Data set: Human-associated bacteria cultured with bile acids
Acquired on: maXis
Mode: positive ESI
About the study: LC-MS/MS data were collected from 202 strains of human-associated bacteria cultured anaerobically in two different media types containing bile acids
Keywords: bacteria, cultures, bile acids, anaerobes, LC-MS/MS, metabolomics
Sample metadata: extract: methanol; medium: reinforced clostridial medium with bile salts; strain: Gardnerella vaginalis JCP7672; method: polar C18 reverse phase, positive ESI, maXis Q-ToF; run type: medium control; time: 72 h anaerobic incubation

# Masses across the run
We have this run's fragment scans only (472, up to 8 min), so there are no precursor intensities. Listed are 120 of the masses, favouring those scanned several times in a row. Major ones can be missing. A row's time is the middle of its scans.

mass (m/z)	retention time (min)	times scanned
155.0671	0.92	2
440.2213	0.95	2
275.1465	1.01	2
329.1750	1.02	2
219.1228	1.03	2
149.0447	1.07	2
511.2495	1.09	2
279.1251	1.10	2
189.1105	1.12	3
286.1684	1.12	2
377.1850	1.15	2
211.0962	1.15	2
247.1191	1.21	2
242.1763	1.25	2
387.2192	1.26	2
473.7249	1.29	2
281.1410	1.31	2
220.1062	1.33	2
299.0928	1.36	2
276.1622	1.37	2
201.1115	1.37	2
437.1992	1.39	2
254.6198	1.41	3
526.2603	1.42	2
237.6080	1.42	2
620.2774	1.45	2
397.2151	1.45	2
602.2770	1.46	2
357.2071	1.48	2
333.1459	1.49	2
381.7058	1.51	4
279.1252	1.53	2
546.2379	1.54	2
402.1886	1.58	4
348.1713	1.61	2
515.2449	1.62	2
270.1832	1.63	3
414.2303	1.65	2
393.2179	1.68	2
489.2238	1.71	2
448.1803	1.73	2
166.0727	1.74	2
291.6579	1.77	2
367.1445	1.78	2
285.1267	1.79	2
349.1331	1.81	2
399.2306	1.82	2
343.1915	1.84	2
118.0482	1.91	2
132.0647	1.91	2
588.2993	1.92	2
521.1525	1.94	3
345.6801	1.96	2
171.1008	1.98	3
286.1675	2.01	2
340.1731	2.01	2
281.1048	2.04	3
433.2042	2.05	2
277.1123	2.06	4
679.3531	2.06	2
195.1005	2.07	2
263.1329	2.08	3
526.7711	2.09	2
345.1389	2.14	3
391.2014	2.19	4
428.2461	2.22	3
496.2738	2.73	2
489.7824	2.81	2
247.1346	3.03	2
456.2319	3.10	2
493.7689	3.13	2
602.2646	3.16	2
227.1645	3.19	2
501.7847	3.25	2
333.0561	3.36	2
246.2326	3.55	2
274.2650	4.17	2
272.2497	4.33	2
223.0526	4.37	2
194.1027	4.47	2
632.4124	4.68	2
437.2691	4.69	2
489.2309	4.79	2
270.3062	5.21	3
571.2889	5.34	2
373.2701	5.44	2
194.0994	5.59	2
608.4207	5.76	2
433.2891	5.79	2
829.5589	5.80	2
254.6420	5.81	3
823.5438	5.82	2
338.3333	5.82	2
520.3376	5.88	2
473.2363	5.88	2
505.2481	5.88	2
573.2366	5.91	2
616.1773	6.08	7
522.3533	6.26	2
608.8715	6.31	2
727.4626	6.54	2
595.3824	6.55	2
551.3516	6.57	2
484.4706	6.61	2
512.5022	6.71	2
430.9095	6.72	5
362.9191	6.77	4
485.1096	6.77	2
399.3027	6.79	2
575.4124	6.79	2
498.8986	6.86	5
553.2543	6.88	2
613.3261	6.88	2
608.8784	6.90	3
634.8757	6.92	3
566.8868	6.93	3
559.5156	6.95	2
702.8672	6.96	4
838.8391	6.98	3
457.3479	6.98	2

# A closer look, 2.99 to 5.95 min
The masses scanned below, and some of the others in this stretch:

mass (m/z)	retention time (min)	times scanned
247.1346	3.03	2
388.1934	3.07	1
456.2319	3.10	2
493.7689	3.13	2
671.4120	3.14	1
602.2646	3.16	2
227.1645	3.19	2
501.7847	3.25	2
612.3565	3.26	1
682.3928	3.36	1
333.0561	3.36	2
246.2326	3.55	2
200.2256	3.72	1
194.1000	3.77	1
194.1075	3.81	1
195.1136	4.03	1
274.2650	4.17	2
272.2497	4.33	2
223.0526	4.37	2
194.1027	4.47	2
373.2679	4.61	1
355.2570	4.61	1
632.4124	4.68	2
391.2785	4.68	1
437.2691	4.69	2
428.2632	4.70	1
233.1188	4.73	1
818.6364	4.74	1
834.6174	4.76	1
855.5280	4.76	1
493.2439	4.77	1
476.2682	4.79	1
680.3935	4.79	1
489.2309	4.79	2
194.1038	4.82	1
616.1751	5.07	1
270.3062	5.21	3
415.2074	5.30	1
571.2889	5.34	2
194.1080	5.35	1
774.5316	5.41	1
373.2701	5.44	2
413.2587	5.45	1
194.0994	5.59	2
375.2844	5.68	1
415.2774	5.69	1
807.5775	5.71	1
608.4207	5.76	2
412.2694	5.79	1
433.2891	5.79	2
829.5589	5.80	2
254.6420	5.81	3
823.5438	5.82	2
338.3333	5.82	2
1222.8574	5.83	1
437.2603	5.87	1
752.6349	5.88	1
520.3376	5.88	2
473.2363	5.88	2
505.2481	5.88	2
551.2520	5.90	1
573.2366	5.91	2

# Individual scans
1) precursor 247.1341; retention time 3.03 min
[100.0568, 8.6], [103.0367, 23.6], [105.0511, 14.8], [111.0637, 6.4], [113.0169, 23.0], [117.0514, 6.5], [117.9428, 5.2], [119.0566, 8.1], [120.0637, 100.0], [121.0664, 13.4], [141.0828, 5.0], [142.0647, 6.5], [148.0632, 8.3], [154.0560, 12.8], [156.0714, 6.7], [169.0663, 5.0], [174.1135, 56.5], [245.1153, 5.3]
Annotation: No formula scored well. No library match.

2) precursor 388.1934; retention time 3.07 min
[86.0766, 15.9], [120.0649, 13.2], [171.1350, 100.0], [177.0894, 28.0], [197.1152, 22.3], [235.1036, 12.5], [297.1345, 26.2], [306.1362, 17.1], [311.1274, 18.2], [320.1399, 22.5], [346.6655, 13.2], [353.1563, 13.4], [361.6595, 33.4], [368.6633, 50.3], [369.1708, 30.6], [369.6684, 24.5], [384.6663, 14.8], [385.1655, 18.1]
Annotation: Precursor loses H2O + NH3 to 353.1563. Small ions: 120.0649 C4H10NO3+. No formula scored well. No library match.

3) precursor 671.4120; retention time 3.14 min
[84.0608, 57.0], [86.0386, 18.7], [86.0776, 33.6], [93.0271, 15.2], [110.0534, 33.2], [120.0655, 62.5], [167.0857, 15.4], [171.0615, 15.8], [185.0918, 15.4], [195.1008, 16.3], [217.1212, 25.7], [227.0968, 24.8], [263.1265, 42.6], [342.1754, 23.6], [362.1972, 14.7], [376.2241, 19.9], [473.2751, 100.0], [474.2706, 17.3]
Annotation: Ion formula probably C35H55N6O7+. A better scan would help confirm this. (p = 0.79).
Assigned peaks: m/z 474.2706 C24H36N5O5+ | m/z 473.2751 C25H37N4O5+ | m/z 376.2241 C20H30N3O4+ | m/z 342.1754 C14H24N5O5+ | m/z 195.1008 C11H15O3+ | m/z 185.0918 C8H13N2O3+ | m/z 167.0857 C13H11+ | m/z 120.0655 C4H10NO3+
Candidates for C35H54N6O7 [M+H]+, with the chance of each: CC(C)CC(NC(=O)C(Cc1ccccc1)NC(=O)C1CCCN1C(=O)C1CCCN1C(=O)C(NC(=O)C(N)C(C)C)C(C)C)C(=O)O: 15% | something else: 85%

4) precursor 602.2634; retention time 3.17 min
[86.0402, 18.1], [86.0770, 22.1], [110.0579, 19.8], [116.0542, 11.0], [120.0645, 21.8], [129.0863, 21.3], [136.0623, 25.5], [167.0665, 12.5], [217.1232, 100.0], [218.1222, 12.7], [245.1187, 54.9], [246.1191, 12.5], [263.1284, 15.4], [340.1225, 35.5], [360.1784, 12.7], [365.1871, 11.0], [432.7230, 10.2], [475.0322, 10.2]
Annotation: Ion C29H40N5O7S+, likely [M+H]+ of C29H39N5O7S; structure open. A better scan would help confirm this. (p = 0.90).
Assigned peaks: m/z 217.1232 C14H17O2+ | m/z 167.0665 C4H11N2O5+ | m/z 136.0623 C5H6N5+ | m/z 110.0579 C4H6N4+•
Candidates for C29H39N5O7S [M+H]+, with the chance of each: CSCCC(NC(=O)C1CCC(=O)N1)C(=O)N1CCCC1C(=O)NC(Cc1ccccc1)C(=O)N1CCCC1C(=O)O (in silico): 20% | something else: 80%

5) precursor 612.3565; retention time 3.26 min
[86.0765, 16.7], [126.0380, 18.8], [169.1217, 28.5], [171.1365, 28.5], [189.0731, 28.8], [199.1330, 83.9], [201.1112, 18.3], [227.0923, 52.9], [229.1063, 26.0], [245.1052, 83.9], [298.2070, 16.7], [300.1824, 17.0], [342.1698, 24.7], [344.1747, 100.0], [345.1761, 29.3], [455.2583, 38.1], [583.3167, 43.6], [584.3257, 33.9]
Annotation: Precursor loses C2H4 to 584.3257. No formula scored well. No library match.

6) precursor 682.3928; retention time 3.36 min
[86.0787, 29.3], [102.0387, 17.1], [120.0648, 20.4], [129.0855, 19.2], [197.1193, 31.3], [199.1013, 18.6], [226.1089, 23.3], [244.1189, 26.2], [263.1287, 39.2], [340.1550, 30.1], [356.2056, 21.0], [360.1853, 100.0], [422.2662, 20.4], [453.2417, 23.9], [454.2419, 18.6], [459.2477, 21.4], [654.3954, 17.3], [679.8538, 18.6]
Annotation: Precursor loses CO to 654.3954. Small ions: 120.0648 C4H10NO3+. No formula scored well. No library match.

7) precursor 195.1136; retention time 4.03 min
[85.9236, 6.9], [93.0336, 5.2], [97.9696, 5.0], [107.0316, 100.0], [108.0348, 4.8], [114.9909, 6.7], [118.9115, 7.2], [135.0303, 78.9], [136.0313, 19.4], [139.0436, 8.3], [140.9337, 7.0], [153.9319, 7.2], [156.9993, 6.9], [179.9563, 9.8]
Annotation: Ion formula probably C10H15N2O2+. A better scan would help confirm this. Much of the strong signal is not assigned to this ion.

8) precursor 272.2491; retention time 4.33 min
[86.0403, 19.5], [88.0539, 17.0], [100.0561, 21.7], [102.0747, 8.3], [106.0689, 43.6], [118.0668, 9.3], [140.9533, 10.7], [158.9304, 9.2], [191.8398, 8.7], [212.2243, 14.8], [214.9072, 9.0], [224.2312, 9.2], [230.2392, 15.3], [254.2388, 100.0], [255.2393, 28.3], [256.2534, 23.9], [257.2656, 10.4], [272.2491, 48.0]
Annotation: Precursor loses H2O to 254.2388, C2H2O to 230.2392. No formula scored well. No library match.

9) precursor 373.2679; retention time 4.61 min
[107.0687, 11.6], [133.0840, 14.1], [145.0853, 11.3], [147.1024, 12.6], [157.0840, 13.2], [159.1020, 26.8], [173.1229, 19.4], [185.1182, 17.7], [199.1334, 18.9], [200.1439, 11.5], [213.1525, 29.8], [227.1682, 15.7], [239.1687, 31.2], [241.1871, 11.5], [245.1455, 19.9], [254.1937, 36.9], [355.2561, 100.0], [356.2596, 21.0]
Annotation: Precursor loses H2O to 355.2561. Small ions: 159.1020 C8H15O3+, 147.1024 C7H15O3+. No formula scored well. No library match.

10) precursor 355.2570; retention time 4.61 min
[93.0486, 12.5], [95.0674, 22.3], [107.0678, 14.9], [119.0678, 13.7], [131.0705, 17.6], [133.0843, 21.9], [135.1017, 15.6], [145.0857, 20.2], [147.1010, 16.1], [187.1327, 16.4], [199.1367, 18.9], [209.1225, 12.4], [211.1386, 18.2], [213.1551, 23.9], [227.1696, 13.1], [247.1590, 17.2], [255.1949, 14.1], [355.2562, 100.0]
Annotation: Small ions: 135.1017 C6H15O3+, 131.0705 C6H11O3+. No formula scored well. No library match.

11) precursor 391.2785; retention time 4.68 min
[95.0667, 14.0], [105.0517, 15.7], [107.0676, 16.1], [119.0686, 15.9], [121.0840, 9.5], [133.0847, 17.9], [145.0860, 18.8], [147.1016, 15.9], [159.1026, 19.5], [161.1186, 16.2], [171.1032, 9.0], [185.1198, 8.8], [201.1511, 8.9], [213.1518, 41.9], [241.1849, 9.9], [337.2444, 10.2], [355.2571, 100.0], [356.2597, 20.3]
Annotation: Precursor loses 2 H2O to 355.2571. No formula scored well. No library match.

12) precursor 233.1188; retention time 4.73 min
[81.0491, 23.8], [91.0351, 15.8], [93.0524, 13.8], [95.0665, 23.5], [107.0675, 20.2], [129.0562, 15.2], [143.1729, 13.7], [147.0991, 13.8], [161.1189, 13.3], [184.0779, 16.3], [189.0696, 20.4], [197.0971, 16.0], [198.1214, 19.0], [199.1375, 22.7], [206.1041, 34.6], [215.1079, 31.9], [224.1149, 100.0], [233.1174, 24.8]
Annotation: Precursor loses H2O to 215.1079, 2 H2O to 197.0971. No formula scored well. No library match.

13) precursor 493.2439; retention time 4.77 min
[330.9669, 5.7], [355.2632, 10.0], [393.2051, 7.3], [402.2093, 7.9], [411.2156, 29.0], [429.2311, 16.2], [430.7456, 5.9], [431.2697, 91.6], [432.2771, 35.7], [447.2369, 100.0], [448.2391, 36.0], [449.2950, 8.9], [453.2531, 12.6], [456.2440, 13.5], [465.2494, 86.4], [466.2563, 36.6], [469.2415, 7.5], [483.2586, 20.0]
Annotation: Ion formula probably C27H33N4O5+. A better scan would help confirm this.

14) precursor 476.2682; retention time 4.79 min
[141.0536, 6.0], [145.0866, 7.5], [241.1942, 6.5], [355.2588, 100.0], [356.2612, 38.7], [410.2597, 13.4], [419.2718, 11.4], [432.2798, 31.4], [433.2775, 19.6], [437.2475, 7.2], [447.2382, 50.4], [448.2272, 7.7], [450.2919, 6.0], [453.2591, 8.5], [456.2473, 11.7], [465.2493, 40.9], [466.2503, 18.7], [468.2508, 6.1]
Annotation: Precursor loses CO2 to 432.2798. Small ions: 145.0866 C7H13O3+. No formula scored well. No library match.

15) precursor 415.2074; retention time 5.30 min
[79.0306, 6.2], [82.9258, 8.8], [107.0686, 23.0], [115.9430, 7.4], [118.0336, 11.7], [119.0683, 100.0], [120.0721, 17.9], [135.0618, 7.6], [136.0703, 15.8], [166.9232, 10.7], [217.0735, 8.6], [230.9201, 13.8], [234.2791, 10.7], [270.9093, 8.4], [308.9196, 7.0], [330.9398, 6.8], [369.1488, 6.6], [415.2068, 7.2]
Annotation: Ion formula probably C22H32NaO6+. A better scan would help confirm this.

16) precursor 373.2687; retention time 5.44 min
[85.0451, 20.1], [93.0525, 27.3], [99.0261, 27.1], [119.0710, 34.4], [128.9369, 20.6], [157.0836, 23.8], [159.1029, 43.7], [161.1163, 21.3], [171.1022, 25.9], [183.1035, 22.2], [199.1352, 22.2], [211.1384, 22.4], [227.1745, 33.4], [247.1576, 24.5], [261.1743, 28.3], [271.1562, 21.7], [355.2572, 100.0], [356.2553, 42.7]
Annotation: Ion formula probably C19H37N2O5+. A better scan would help confirm this.

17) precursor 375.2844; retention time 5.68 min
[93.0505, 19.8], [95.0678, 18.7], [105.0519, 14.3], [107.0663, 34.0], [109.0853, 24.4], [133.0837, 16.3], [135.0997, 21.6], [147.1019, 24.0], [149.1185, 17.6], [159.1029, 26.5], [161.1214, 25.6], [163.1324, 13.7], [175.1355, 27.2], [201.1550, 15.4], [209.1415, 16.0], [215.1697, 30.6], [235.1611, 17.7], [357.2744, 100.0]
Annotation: Precursor loses H2O to 357.2744. Small ions: 163.1324 C8H19O3+, 147.1019 C7H15O3+. No formula scored well. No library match.

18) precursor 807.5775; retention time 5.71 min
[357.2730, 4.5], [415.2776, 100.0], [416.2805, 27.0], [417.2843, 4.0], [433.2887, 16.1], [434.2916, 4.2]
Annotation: Ion formula probably C48H80NaO8+. A better scan would help confirm this. Much of the strong signal is not assigned to this ion.

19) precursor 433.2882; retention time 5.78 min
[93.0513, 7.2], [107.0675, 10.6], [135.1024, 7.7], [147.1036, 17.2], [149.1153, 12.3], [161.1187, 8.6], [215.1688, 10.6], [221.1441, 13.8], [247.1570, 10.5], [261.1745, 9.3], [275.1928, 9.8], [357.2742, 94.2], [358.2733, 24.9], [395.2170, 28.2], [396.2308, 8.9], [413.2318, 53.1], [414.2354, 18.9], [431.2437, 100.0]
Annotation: Small ions: 135.1024 C6H15O3+. No formula scored well. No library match.

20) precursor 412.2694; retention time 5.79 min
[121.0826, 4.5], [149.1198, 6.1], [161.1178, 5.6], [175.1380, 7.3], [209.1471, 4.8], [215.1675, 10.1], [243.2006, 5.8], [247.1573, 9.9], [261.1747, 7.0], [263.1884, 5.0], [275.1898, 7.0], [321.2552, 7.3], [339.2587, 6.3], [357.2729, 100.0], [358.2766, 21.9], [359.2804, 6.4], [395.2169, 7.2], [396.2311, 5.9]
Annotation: Ion formula probably C22H38NO6+. A better scan would help confirm this. Much of the strong signal is not assigned to this ion.

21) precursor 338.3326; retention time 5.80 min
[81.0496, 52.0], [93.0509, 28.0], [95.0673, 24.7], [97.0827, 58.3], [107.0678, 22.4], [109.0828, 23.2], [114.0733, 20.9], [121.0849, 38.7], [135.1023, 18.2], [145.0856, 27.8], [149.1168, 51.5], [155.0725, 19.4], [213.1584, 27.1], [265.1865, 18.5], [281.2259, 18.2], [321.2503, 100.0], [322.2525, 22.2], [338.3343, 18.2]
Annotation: Small ions: 135.1023 C6H15O3+. No formula scored well. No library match.

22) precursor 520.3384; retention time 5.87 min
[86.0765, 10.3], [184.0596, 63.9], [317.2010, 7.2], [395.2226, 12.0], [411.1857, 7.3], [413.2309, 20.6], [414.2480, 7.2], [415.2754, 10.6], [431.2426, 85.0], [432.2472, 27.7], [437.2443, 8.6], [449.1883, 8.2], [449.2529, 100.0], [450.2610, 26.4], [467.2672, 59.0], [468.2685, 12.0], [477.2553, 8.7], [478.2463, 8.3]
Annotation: A weak lead: LPC 18:2, C26H50NO7P, [M+H]+. A better scan would help confirm this. (p = 0.50).
Assigned peaks: m/z 450.2610 C21H41NO7P+ (loss of C5H10) | m/z 431.2426 C21H38NO6P+• | m/z 184.0596 C8H10NO4+

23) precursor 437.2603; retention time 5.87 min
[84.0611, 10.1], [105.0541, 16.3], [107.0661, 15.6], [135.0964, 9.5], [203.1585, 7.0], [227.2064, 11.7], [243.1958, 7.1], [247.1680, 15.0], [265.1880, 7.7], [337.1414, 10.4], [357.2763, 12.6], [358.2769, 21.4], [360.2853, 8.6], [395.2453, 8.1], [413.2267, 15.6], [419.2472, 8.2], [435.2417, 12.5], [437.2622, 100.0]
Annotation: Small ions: 105.0541 C4H9O3+. No formula scored well. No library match.

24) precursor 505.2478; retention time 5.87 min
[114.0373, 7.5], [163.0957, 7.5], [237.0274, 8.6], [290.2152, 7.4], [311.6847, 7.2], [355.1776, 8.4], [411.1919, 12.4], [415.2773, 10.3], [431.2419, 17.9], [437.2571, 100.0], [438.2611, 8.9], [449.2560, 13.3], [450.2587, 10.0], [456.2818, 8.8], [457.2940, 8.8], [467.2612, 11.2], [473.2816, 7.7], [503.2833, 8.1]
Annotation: Likely Velusetrag, CC(C)n1c(=O)c(C(=O)NC2CC3CCC(C2)N3CC(O)CN(C)S(C)(=O)=O)cc2ccccc21 (C25H36N4O5S, [M+H]+). (p = 0.74).
Assigned peaks: m/z 449.2560 C23H37N4O3S+ (loss of C2O2) | m/z 431.2419 C23H33N3O5+• | m/z 411.1919 C23H27N2O5+ | m/z 355.1776 C19H23N4O3+ | m/z 290.2152 C15H32NO2S+ | m/z 237.0274 C5H9N4O5S+ | m/z 163.0957 C7H15O4+ | m/z 114.0373 C5H8NS+
Candidates for C25H36N4O5S [M+H]+, with the chance of each: Velusetrag, CC(C)n1c(=O)c(C(=O)NC2CC3CCC(C2)N3CC(O)CN(C)S(C)(=O)=O)cc2ccccc21: 74% | something else: 26%

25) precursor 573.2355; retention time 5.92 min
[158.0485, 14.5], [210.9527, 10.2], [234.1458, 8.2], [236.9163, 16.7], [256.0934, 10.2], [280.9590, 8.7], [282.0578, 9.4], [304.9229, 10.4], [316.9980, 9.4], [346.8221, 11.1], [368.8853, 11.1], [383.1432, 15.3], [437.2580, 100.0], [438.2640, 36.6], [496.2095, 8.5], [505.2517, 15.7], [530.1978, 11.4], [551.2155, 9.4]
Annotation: Ion formula probably C26H38N4NaO7S+. This ion alone may not settle the call. (p = 0.72)

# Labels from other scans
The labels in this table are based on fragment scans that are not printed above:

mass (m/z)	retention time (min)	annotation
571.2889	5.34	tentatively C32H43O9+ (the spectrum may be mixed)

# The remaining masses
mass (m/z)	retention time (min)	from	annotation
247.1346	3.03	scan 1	no label
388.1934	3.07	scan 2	no label
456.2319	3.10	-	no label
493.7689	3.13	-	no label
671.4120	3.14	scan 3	tentatively C35H55N6O7+
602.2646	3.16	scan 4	probably C29H39N5O7S [M+H]+
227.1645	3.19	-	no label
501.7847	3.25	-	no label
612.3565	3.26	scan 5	no label
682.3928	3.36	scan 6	no label
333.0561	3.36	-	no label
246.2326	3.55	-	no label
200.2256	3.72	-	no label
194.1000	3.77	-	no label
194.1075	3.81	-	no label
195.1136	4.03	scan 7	tentatively C10H15N2O2+ (the spectrum may be mixed)
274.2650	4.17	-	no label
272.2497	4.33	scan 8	no label
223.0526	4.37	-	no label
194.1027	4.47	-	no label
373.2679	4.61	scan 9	no label
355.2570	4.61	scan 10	no label
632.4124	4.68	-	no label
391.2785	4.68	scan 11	no label
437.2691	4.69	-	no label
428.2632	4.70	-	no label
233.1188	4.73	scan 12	no label
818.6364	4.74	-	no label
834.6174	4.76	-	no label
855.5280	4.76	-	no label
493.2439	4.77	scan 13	tentatively C27H33N4O5+
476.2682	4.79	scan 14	no label
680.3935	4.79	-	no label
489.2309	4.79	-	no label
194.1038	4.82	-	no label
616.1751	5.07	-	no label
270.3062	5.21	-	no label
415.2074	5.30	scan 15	tentatively C22H32NaO6+
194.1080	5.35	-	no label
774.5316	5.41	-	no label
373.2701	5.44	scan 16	tentatively C19H37N2O5+
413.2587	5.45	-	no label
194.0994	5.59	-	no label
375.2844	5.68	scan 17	no label
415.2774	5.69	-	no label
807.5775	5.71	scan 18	tentatively C48H80NaO8+ (the spectrum may be mixed)
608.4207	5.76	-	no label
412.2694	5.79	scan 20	tentatively C22H38NO6+ (the spectrum may be mixed)
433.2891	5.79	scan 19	no label
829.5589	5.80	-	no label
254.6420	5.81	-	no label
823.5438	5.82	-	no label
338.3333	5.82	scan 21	no label
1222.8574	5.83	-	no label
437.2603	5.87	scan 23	no label
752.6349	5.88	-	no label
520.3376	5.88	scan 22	tentatively LPC 18:2, C26H50NO7P [M+H]+
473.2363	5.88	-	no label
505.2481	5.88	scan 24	likely Velusetrag, C25H36N4O5S [M+H]+
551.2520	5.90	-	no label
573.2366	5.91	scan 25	tentatively C26H38N4NaO7S+